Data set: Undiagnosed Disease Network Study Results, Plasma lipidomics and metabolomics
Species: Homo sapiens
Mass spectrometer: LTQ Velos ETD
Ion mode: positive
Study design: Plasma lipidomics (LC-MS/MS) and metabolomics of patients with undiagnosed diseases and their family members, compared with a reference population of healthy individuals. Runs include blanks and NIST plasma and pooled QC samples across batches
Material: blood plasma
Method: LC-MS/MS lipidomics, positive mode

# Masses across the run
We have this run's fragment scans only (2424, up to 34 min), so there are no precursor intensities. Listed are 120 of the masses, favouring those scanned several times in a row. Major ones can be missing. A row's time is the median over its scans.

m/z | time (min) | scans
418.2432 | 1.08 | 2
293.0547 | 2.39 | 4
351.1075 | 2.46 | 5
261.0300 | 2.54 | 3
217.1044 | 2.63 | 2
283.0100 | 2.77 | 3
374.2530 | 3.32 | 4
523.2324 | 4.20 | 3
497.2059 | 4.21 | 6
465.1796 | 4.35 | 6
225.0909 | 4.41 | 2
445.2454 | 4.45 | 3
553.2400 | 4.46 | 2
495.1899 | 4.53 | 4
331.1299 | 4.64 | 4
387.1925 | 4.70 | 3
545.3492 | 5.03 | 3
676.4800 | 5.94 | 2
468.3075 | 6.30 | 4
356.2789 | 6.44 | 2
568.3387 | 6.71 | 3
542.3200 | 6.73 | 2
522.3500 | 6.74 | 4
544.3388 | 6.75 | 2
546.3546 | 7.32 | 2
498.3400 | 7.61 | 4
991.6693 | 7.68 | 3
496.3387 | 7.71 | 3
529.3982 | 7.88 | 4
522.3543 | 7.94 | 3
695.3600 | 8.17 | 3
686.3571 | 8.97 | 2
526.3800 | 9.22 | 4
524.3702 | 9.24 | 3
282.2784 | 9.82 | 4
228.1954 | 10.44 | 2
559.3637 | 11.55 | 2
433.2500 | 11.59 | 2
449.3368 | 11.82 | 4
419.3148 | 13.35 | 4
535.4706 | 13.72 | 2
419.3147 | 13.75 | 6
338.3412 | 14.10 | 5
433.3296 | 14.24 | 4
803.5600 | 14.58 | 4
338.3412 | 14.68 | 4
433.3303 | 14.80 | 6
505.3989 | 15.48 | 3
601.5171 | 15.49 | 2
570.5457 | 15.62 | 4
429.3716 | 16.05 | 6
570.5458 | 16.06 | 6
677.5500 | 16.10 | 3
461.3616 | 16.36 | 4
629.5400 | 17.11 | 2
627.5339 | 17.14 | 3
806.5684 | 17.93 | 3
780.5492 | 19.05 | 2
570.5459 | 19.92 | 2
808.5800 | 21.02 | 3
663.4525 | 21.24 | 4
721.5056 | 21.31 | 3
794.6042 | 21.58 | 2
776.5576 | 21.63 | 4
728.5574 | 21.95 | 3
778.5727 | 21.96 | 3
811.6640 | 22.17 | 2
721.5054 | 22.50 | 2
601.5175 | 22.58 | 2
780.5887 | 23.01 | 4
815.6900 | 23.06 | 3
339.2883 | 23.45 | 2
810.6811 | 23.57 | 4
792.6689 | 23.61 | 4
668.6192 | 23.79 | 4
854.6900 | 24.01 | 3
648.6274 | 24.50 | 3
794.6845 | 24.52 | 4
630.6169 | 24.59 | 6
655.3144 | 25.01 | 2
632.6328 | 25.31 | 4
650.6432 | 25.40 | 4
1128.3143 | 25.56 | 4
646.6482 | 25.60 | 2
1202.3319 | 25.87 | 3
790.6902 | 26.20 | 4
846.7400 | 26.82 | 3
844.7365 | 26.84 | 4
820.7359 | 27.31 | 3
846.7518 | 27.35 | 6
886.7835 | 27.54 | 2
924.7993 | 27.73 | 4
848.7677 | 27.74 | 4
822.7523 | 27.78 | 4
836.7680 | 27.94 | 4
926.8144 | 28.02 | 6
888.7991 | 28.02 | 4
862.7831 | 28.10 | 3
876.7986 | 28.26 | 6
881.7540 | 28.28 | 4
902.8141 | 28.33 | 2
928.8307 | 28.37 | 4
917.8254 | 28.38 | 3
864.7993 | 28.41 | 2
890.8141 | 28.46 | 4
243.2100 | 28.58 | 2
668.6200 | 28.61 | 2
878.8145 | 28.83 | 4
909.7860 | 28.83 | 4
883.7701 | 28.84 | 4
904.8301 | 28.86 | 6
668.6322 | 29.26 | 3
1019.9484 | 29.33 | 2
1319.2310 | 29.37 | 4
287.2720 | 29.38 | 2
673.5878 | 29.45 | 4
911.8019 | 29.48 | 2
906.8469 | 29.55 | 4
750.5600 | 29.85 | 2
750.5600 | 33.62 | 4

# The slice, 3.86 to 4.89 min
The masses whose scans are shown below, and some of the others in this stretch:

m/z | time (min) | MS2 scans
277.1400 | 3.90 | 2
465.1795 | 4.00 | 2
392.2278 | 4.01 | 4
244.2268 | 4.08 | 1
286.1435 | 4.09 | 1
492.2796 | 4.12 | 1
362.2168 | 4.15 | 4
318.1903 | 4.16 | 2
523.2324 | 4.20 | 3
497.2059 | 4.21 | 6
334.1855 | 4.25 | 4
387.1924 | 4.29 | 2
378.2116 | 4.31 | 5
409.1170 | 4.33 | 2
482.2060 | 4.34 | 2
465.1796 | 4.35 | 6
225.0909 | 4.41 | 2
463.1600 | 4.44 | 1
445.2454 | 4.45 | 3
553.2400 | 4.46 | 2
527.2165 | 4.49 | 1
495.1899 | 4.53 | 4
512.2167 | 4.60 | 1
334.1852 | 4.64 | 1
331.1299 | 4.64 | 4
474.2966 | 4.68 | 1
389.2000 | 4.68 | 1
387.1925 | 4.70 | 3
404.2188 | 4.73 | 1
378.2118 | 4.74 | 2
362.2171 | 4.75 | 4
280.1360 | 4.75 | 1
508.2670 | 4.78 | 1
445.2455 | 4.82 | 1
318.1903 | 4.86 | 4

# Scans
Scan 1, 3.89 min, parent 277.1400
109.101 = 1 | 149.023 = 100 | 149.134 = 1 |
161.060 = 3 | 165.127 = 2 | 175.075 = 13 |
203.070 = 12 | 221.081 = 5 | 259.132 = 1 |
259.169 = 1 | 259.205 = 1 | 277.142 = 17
Ion formula probably C16H21O4+. (p = 0.75).
Peak formulas, by exact mass: 149.023 C8H5O3+; 175.075 C11H11O2+; 203.070 C12H11O3+ loss of C4H10O; 221.081 C12H13O4+ loss of C4H8; 277.142 C16H21O4+ precursor

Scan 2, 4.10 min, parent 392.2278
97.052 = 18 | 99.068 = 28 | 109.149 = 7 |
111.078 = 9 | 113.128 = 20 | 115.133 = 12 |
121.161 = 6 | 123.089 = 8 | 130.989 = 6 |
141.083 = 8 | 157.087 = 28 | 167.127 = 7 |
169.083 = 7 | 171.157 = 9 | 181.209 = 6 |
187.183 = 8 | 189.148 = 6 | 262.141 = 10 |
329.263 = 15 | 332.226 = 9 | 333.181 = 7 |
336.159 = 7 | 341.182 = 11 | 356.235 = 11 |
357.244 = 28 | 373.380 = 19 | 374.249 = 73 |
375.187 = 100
Ion formula probably C18H34NO8+. A better scan would help confirm this.

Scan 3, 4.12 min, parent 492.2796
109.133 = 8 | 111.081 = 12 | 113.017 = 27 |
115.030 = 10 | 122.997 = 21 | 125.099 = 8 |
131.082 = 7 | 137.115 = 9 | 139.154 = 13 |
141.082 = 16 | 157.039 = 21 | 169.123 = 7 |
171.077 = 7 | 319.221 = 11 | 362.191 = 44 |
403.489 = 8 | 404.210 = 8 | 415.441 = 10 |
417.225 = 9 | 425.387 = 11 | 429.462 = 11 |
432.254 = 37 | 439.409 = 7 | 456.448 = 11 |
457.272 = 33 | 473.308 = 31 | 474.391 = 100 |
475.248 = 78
The ion is C23H42NO10+. A better scan would help confirm this.

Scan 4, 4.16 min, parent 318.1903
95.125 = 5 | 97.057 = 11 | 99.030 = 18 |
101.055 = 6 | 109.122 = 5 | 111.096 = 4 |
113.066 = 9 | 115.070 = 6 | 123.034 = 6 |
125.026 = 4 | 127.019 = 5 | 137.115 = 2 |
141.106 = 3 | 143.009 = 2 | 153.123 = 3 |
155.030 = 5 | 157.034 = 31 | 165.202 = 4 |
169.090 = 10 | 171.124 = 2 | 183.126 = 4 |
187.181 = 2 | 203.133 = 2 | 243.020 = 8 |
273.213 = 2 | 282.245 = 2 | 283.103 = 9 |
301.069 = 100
The ion is C15H28NO6+. A better scan would help confirm this. Much of the strong signal is not assigned to this ion.

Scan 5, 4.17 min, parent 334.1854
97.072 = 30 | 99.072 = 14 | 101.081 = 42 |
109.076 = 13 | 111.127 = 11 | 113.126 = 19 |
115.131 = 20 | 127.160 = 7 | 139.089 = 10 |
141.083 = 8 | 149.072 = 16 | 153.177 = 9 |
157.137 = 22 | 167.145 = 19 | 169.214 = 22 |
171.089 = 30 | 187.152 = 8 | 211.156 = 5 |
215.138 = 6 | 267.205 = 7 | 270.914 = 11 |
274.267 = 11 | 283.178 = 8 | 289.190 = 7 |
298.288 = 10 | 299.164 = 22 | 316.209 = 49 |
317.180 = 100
The ion is C15H28NO7+. A better scan would help confirm this. Much of the strong signal is not assigned to this ion.

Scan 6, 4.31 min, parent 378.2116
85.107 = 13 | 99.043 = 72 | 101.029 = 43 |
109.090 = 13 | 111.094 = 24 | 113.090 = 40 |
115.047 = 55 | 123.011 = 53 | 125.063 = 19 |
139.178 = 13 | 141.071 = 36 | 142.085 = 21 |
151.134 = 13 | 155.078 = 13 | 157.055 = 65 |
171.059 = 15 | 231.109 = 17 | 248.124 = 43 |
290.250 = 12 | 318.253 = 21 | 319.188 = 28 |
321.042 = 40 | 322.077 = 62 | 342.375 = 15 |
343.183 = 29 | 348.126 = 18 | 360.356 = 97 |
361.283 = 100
No confident formula. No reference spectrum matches.

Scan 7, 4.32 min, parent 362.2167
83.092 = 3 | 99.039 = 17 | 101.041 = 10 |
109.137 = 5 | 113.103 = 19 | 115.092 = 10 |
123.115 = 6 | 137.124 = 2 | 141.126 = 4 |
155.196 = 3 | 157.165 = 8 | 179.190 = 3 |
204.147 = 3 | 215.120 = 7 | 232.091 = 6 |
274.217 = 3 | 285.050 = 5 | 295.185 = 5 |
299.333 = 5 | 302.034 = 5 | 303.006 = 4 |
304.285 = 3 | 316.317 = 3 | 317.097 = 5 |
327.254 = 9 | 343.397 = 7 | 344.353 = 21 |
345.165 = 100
The ion is C17H32NO7+. A better scan would help confirm this. Much of the strong signal is not assigned to this ion.

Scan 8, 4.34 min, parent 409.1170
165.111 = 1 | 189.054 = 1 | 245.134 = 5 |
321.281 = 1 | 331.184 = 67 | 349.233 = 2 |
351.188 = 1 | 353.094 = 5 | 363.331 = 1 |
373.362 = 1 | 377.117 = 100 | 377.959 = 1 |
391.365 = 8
Likely metal adduct ion. A better scan would help confirm this. (p = 0.79)

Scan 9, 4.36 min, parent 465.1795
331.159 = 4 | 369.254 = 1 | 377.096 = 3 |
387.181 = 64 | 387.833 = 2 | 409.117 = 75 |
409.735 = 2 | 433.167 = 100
Mass differences fit C4H8 to 409.117. Candidate ion formulas, none certain: C29H25N2O4+ 0.46. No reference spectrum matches.

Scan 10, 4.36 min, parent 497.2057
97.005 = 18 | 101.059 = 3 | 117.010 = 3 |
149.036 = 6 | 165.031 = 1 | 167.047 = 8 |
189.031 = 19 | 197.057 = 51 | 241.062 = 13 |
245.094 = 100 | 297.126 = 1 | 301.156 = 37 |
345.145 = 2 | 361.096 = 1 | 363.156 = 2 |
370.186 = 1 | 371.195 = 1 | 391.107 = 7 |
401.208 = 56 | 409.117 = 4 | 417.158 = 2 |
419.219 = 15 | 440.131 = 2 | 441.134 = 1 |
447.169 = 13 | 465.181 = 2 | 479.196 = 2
Ion formula probably C21H39O9P2+. (p = 0.51).
Peak formulas, by exact mass: 97.005 CH6O3P+; 149.036 C5H10O3P+; 167.047 C5H12O4P+; 189.031 C7H10O4P+; 197.057 C6H14O5P+; 241.062 C11H14O4P+; 245.094 C11H18O4P+; 301.156 C15H26O4P+; 401.208 C20H34O6P+ loss of CH5O3P; 447.169 C20H33O7P2+

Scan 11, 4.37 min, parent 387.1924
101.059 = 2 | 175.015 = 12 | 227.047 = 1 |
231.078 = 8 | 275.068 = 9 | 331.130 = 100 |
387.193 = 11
Mass differences fit C4H8 to 331.130. Candidate ion formulas, none certain: C19H32O6P+ 0.54; C24H28NaO3+ 0.08. Top candidate: [M+H]+ of C19H31O6P. Assuming C19H32O6P+: assigned product ions: 331.130 C15H24O6P+, 275.068 C11H16O6P+, 231.078 C10H16O4P+, 175.015 C6H8O4P+. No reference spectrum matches.

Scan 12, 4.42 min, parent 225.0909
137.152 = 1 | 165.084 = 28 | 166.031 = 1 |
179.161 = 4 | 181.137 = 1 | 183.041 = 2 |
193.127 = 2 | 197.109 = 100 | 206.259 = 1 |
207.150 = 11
The ion is C15H13O2+. A better scan would help confirm this. Much of the strong signal is not assigned to this ion.

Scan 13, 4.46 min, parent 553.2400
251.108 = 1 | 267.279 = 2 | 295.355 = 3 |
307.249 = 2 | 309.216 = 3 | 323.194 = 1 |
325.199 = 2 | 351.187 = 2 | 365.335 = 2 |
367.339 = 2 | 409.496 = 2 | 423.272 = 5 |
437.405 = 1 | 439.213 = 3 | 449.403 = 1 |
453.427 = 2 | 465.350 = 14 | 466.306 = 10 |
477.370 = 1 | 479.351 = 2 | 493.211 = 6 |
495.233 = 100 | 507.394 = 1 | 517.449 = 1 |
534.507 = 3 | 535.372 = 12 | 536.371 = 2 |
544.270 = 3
Ion formula probably C29H38NaO9+. (p = 0.62).
Peak formulas, by exact mass: 495.233 C27H36NaO7+ loss of C2H2O2

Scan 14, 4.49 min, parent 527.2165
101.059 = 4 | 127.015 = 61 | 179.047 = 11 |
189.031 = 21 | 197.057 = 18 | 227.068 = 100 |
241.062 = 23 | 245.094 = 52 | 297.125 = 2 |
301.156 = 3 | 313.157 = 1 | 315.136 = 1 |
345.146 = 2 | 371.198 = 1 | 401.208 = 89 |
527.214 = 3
Likely formula C22H40O10P2 ([M+H]+, ion C22H41O10P2+). (p = 0.81).
Candidates for C22H40O10P2 [M+H]+, with the chance of each: COP(=O)(OC)OCC(CO)(CO)COP(=O)(OC)Oc1ccc(C(C)(C)C)cc1C(C)(C)C (in silico) 14%; other 86%
Peak formulas, by exact mass: 127.015 C2H8O4P+; 179.047 C6H12O4P+; 189.031 C7H10O4P+; 197.057 C6H14O5P+; 227.068 C7H16O6P+; 241.062 C11H14O4P+; 245.094 C11H18O4P+; 401.208 C20H34O6P+; 527.214 C22H41O10P2+ precursor

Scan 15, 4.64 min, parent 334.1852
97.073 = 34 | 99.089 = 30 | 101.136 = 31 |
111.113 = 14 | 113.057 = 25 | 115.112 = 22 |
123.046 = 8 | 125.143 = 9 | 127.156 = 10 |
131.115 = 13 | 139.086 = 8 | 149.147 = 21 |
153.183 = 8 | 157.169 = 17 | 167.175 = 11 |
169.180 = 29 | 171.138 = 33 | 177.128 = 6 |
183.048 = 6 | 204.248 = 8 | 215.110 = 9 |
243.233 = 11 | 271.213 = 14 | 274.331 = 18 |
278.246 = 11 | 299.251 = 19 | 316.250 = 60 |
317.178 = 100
The ion is C15H28NO7+. A better scan would help confirm this. Much of the strong signal is not assigned to this ion.

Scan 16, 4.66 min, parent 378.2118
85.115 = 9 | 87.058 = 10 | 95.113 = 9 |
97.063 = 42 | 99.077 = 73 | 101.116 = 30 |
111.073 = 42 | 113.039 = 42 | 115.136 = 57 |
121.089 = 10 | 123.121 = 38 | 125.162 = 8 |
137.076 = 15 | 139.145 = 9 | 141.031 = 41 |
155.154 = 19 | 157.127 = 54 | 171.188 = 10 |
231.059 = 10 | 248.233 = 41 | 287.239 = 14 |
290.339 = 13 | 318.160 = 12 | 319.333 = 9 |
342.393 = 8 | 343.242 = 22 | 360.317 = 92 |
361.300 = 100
By mass alone: 155.154 C9H19N2+, 113.039 C9H5+. No confident formula. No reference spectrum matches.

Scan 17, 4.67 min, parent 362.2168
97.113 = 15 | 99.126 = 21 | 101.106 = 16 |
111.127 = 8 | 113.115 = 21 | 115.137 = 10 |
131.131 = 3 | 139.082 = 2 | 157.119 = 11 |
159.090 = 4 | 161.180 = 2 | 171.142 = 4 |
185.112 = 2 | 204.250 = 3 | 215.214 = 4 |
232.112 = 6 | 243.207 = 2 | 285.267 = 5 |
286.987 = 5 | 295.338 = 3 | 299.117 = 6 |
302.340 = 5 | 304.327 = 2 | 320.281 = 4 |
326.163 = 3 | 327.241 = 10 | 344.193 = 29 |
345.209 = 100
The ion is C17H32NO7+. A better scan would help confirm this. Much of the strong signal is not assigned to this ion.

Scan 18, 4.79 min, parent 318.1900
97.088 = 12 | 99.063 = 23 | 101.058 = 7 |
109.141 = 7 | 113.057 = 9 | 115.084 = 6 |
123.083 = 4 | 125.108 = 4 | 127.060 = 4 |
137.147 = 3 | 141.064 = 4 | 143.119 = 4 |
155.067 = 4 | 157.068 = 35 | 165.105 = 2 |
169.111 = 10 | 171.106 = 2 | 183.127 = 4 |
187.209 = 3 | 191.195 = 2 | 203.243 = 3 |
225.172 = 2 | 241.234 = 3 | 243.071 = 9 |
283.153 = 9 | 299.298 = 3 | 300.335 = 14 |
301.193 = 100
The ion is C15H28NO6+. A better scan would help confirm this. Much of the strong signal is not assigned to this ion.

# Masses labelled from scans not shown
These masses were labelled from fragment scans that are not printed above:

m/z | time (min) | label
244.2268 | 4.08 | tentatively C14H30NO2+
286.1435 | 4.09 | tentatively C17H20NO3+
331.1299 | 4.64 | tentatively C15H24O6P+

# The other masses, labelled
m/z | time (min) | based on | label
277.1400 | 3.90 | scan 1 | tentatively C16H21O4+
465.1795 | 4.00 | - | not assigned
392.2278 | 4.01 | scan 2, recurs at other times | tentatively C18H34NO8+ (perhaps background, or a peak's tail)
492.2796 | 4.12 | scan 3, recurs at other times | probably C23H42NO10+ (perhaps background, or a peak's tail)
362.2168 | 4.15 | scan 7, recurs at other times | probably C17H32NO7+ (the spectrum may be mixed) (perhaps background, or a peak's tail)
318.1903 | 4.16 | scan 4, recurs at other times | probably C15H28NO6+ (the spectrum may be mixed) (perhaps background, or a peak's tail)
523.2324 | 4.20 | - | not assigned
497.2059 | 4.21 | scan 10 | tentatively C21H39O9P2+
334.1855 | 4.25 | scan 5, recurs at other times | probably C15H28NO7+ (the spectrum may be mixed) (perhaps background, or a peak's tail)
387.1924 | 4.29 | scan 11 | not assigned
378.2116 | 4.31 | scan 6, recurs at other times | not assigned (perhaps background, or a peak's tail)
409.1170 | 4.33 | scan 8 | probably a metal adduct ion
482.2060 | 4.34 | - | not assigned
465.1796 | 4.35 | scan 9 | not assigned
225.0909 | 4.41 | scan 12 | probably C15H13O2+ (the spectrum may be mixed)
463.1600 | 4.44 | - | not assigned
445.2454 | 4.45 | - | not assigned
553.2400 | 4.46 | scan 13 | tentatively C29H38NaO9+
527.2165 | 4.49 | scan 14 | probably C22H40O10P2 [M+H]+
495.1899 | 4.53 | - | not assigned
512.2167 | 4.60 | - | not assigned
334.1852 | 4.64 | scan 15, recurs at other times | probably C15H28NO7+ (the spectrum may be mixed) (perhaps background, or a peak's tail)
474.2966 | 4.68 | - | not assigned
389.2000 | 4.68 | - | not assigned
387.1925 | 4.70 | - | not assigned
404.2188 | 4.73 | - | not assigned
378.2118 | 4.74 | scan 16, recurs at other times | not assigned (perhaps background, or a peak's tail)
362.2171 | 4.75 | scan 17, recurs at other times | probably C17H32NO7+ (the spectrum may be mixed) (perhaps background, or a peak's tail)
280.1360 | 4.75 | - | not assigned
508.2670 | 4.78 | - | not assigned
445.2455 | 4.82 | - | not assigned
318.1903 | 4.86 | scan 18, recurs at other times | probably C15H28NO6+ (the spectrum may be mixed) (perhaps background, or a peak's tail)